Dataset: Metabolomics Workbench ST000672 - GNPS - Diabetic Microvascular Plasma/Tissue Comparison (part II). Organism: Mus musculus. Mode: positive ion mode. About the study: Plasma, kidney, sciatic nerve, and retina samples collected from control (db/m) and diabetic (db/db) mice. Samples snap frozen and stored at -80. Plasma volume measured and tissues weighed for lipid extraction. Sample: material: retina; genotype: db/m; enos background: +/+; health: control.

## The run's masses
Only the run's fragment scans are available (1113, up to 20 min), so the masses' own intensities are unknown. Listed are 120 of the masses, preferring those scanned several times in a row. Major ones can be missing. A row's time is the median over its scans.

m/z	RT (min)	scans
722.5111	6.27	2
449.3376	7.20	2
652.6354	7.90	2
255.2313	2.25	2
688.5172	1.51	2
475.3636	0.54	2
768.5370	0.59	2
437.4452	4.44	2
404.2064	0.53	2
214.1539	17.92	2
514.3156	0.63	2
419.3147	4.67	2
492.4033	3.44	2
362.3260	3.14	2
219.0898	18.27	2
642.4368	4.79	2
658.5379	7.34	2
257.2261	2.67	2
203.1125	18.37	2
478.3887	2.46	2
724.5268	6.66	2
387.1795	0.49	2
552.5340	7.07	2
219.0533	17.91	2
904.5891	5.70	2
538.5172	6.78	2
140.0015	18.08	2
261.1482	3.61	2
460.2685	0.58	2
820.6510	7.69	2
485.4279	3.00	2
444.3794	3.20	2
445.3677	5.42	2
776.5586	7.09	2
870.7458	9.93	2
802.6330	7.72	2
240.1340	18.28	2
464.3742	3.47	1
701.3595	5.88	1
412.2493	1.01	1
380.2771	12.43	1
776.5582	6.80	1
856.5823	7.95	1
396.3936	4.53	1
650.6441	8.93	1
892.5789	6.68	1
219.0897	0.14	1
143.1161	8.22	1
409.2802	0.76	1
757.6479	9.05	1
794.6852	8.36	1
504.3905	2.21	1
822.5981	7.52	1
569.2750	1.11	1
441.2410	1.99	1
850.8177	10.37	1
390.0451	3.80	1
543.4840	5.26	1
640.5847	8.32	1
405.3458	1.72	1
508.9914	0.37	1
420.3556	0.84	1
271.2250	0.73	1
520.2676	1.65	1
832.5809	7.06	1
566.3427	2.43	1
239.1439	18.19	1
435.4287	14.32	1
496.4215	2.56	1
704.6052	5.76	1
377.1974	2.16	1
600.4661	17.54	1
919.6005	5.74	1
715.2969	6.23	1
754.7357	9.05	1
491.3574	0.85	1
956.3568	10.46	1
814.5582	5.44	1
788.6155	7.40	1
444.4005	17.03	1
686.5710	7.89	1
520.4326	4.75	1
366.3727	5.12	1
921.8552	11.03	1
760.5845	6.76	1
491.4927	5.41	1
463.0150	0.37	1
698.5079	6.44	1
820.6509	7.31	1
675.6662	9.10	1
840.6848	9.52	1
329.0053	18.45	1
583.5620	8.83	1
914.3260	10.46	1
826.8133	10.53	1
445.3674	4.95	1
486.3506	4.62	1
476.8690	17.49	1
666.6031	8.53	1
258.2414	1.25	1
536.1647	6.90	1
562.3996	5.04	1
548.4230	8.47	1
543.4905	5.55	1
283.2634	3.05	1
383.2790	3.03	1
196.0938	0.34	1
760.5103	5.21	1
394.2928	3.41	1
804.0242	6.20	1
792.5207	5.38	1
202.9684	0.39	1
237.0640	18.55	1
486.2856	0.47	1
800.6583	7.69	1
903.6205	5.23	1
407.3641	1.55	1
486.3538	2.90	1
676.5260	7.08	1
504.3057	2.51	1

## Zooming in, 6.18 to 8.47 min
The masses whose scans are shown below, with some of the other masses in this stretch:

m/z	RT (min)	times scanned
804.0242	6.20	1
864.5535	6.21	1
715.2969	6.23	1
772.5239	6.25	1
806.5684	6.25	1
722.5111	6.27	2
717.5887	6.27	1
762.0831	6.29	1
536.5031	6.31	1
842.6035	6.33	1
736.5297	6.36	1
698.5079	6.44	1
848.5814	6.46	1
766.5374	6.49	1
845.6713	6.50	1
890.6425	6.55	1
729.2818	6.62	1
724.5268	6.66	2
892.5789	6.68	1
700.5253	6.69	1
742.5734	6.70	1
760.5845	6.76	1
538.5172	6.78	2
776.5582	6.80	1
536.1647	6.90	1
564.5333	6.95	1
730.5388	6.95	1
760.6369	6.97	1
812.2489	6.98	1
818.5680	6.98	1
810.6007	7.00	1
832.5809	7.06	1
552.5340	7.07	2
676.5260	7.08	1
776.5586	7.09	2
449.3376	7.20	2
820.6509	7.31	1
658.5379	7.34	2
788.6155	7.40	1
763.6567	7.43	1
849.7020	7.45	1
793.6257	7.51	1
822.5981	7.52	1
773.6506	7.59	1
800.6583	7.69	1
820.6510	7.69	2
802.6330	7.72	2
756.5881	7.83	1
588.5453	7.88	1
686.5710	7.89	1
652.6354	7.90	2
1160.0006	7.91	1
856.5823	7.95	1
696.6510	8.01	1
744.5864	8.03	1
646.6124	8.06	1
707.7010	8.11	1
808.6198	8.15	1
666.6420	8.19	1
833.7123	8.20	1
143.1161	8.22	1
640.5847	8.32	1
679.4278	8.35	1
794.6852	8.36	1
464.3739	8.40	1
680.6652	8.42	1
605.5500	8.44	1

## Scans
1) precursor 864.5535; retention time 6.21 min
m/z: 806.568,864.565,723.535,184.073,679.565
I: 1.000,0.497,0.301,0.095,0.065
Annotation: Mass differences fit C2H8NO4P to 723.535. Best ion formula, uncertain: C51H79NO8P+. This scan alone may not settle the call.

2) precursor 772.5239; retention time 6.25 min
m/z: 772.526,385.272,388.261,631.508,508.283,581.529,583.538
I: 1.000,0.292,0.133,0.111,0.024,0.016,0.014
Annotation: Mass differences fit C2H8NO4P to 631.508. Likely the lipid PE O-40:9 (C45H74NO7P, [M+H]+). (p = 0.71)

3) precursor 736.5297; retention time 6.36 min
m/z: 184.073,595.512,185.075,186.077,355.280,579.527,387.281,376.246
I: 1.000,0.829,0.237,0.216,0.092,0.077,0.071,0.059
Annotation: Mass differences fit C2H8NO4P to 595.512. Best ion formula, uncertain: C42H75NO7P+. (p = 0.82)

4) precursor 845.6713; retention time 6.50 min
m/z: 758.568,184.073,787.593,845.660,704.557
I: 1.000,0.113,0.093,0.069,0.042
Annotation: Best ion formula, uncertain: C47H94N2O8P+.

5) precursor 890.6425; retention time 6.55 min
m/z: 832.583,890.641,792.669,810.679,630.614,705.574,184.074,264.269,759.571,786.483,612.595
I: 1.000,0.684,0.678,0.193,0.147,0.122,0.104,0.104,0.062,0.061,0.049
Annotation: Best ion formula, uncertain: C48H92NO11S+. This scan alone may not settle the call.

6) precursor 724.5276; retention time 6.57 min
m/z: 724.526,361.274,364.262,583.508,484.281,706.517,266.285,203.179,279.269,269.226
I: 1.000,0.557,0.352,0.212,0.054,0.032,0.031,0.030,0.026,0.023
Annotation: Mass differences fit C2H8NO4P to 583.508. Tentatively the lipid PE O-36:5 (C41H74NO7P, [M+H]+). (p = 0.59)

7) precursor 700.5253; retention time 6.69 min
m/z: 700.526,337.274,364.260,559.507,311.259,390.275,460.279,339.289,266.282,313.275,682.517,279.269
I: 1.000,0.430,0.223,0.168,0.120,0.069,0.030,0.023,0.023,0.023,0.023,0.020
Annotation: Mass differences fit C2H8NO4P to 559.507. Tentatively the lipid PE O-34:3 (C39H74NO7P, [M+H]+). (p = 0.56)

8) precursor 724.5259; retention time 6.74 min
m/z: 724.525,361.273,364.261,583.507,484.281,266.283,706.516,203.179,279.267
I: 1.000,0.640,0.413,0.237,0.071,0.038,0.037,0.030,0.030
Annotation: Mass differences fit C2H8NO4P to 583.507. Tentatively the lipid PE O-36:5 (C41H74NO7P, [M+H]+). (p = 0.59)

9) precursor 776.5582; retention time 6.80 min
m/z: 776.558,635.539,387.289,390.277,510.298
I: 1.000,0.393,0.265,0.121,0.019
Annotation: Mass differences fit C2H8NO4P to 635.539. The ion is C45H79NO7P+.

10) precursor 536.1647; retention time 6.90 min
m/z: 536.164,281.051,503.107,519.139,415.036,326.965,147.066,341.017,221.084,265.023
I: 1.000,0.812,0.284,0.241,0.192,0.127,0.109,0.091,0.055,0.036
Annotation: Reads as siloxane background ion. (p = 0.95)

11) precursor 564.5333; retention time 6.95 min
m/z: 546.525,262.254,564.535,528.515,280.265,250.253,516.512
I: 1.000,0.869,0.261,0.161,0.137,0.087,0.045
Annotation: Mass differences fit H2O to 546.525, 2 H2O to 528.515. Tentatively the lipid Cer 36:2;O2 (C36H69NO3, [M+H]+). (p = 0.58)

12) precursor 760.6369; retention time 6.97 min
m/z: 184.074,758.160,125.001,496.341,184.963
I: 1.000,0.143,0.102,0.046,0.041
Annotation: C42H87N3O6P+; most likely C42H83N2O6P as [M+NH4]+. No structure assigned. (p = 0.82)

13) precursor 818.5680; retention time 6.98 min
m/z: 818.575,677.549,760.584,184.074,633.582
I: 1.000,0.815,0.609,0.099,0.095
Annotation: Mass differences fit C2H8NO4P to 677.549. The ion is C47H81NO8P+.

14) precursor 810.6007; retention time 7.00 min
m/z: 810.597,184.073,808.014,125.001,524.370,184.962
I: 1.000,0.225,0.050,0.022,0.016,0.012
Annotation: Fragments are those of a phosphatidylcholine. Mass fits PC 38:4, C46H84NO8P, as [M+H]+.

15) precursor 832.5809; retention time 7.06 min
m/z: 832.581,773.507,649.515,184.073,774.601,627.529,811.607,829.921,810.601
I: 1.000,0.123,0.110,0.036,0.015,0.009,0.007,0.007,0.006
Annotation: Elutes with scan 14, and the two masses fit one molecule, C46H84NO8P, as [M+H]+ there and [M+Na]+ here. The ion is then C46H84NNaO8P+.

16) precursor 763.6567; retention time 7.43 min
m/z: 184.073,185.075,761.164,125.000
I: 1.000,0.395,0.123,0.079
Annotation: Tentatively the lipid SM 38:0;O2 (C43H89N2O6P, [M+H]+). What was isolated is the M+2 isotope of that ion. (p = 0.59)

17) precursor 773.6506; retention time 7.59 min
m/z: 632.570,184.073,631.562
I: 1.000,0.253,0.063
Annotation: The ion is C44H90N2O6P+.

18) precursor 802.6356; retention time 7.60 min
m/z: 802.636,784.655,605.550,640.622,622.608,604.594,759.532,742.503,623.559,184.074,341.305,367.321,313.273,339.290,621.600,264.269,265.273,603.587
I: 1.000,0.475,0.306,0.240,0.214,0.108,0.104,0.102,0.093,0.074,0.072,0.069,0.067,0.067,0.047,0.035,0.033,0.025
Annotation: Best ion formula, uncertain: C45H89NO8P+. (p = 0.54)

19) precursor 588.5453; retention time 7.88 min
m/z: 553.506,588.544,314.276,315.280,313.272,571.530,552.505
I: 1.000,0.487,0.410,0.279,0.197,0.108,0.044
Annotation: The ion is C35H72NO5+. (p = 0.93) Class: Glycerolipids. What was isolated is the M+2 isotope of that ion.

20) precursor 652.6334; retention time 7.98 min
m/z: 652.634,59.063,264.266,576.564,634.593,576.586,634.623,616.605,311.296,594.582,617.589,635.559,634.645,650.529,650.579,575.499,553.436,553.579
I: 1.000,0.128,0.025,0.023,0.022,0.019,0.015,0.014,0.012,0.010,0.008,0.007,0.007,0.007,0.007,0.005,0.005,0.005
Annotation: Reads as inorganic or metal-containing ion. (p = 0.65)

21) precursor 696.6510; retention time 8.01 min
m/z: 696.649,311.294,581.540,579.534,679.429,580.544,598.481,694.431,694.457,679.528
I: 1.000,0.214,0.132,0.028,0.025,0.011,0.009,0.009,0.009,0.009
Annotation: [M]+ of C43H86NO5; a weak lead is 2-hydroxyethyl-methyl-bis(2-octadecanoyloxyethyl)azanium, CCCCCCCCCCCCCCCCCC(=O)OCC[N+](C)(CCO)CCOC(=O)CCCCCCCCCCCCCCCCC or something close to it. (p = 0.51).
Chance of each structure:
2-hydroxyethyl-methyl-bis(2-octadecanoyloxyethyl)azanium, CCCCCCCCCCCCCCCCCC(=O)OCC[N+](C)(CCO)CCOC(=O)CCCCCCCCCCCCCCCCC as [M]+: 0.41
CCCCCCCCCCCCCCCCCC(=O)OCCN(CCCO)CCOC(=O)CCCCCCCCCCCCCCCCC as [M+H]+: 0.07
something else: 0.52

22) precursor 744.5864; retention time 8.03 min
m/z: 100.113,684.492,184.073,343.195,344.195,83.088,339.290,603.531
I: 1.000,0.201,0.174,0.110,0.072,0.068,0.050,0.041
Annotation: The ion is C42H83NO7P+. This scan alone may not settle the call.

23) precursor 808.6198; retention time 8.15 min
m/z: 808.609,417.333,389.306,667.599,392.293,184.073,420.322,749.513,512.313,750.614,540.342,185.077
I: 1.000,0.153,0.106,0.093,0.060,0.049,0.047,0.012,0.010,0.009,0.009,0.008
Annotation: The ion is C47H87NO7P+. (p = 0.99) Class: Glycerophospholipids.

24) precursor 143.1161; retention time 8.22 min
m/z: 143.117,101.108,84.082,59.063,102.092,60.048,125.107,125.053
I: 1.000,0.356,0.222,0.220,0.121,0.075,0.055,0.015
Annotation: Mass differences fit H2O to 125.107. Fragments with one fitting formula: 101.108 C5H13N2+.

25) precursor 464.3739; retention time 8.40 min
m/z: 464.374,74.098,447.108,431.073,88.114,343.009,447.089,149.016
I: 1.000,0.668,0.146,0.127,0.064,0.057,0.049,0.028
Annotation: Best ion formula, uncertain: C28H50NO4+. This scan alone may not settle the call.

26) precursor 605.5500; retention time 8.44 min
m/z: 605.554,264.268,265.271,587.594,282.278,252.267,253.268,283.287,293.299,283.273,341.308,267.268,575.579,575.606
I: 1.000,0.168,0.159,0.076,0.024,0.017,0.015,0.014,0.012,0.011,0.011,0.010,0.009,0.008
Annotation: Best ion formula, uncertain: C39H73O4+. Another ion of the same compound would help confirm this.

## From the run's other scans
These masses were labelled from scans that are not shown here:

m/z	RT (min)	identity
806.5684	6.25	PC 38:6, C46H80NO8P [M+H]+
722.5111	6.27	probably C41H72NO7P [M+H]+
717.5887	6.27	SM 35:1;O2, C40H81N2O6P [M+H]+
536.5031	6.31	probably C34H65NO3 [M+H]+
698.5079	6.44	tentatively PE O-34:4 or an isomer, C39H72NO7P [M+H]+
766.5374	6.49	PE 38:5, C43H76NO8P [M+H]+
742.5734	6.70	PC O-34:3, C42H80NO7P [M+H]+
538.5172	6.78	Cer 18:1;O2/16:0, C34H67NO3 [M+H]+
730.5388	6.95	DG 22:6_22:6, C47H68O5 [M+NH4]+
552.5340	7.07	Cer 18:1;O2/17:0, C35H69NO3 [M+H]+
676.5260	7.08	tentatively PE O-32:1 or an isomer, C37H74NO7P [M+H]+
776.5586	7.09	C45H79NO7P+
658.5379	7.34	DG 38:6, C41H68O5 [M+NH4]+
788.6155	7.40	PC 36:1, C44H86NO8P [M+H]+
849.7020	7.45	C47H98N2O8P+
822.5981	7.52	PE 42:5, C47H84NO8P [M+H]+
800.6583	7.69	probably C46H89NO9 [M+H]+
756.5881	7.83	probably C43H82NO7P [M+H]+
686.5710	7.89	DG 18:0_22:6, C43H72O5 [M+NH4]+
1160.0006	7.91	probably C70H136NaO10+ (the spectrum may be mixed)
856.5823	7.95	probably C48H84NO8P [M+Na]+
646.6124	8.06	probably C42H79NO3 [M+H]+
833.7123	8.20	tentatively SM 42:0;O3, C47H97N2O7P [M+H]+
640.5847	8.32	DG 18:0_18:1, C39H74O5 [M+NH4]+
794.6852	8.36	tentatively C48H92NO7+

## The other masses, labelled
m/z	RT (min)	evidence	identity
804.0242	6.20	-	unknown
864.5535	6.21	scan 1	tentatively C51H79NO8P+
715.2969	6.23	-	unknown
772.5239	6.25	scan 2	likely PE O-40:9, C45H74NO7P [M+H]+
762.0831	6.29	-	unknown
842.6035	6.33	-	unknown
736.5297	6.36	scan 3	tentatively C42H75NO7P+
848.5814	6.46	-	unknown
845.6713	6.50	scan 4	tentatively C47H94N2O8P+
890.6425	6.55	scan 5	tentatively C48H92NO11S+
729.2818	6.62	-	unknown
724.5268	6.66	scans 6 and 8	tentatively PE O-36:5, C41H74NO7P [M+H]+
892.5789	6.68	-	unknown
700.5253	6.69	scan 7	tentatively PE O-34:3, C39H74NO7P [M+H]+
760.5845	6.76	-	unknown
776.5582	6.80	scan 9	probably C45H79NO7P+
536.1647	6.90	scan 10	probably a siloxane background ion
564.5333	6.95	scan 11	tentatively Cer 36:2;O2, C36H69NO3 [M+H]+
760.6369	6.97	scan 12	probably C42H83N2O6P [M+NH4]+
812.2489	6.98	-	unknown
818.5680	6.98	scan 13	probably C47H81NO8P+
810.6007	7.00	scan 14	PC 38:4, C46H84NO8P [M+H]+
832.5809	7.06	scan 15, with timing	probably [M+Na]+ of the molecule that gives 810.6007 (PC 38:4)
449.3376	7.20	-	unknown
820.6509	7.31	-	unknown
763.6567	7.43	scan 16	perhaps an isotope peak of C43H90N2O6P+
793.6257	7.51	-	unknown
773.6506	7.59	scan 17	probably C44H90N2O6P+
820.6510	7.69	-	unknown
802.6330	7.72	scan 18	tentatively C45H89NO8P+
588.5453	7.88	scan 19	perhaps an isotope peak of C35H72NO5+
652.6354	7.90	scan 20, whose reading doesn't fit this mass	unknown
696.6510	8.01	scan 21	tentatively 2-hydroxyethyl-methyl-bis(2-octadecanoyloxyethyl)azanium or an isomer, C43H86NO5 [M]+, usually a lab contaminant
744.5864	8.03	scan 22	probably C42H83NO7P+
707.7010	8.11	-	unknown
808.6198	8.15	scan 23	C47H87NO7P+
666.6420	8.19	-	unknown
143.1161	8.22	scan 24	unknown
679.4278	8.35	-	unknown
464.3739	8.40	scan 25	tentatively C28H50NO4+
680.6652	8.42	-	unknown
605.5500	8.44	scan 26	tentatively C39H73O4+

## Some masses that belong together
- At 7.00 min, 2 masses probably come from one molecule, PC 38:4 (C46H84NO8P): 810.6007 [M+H]+ and 832.5809 [M+Na]+.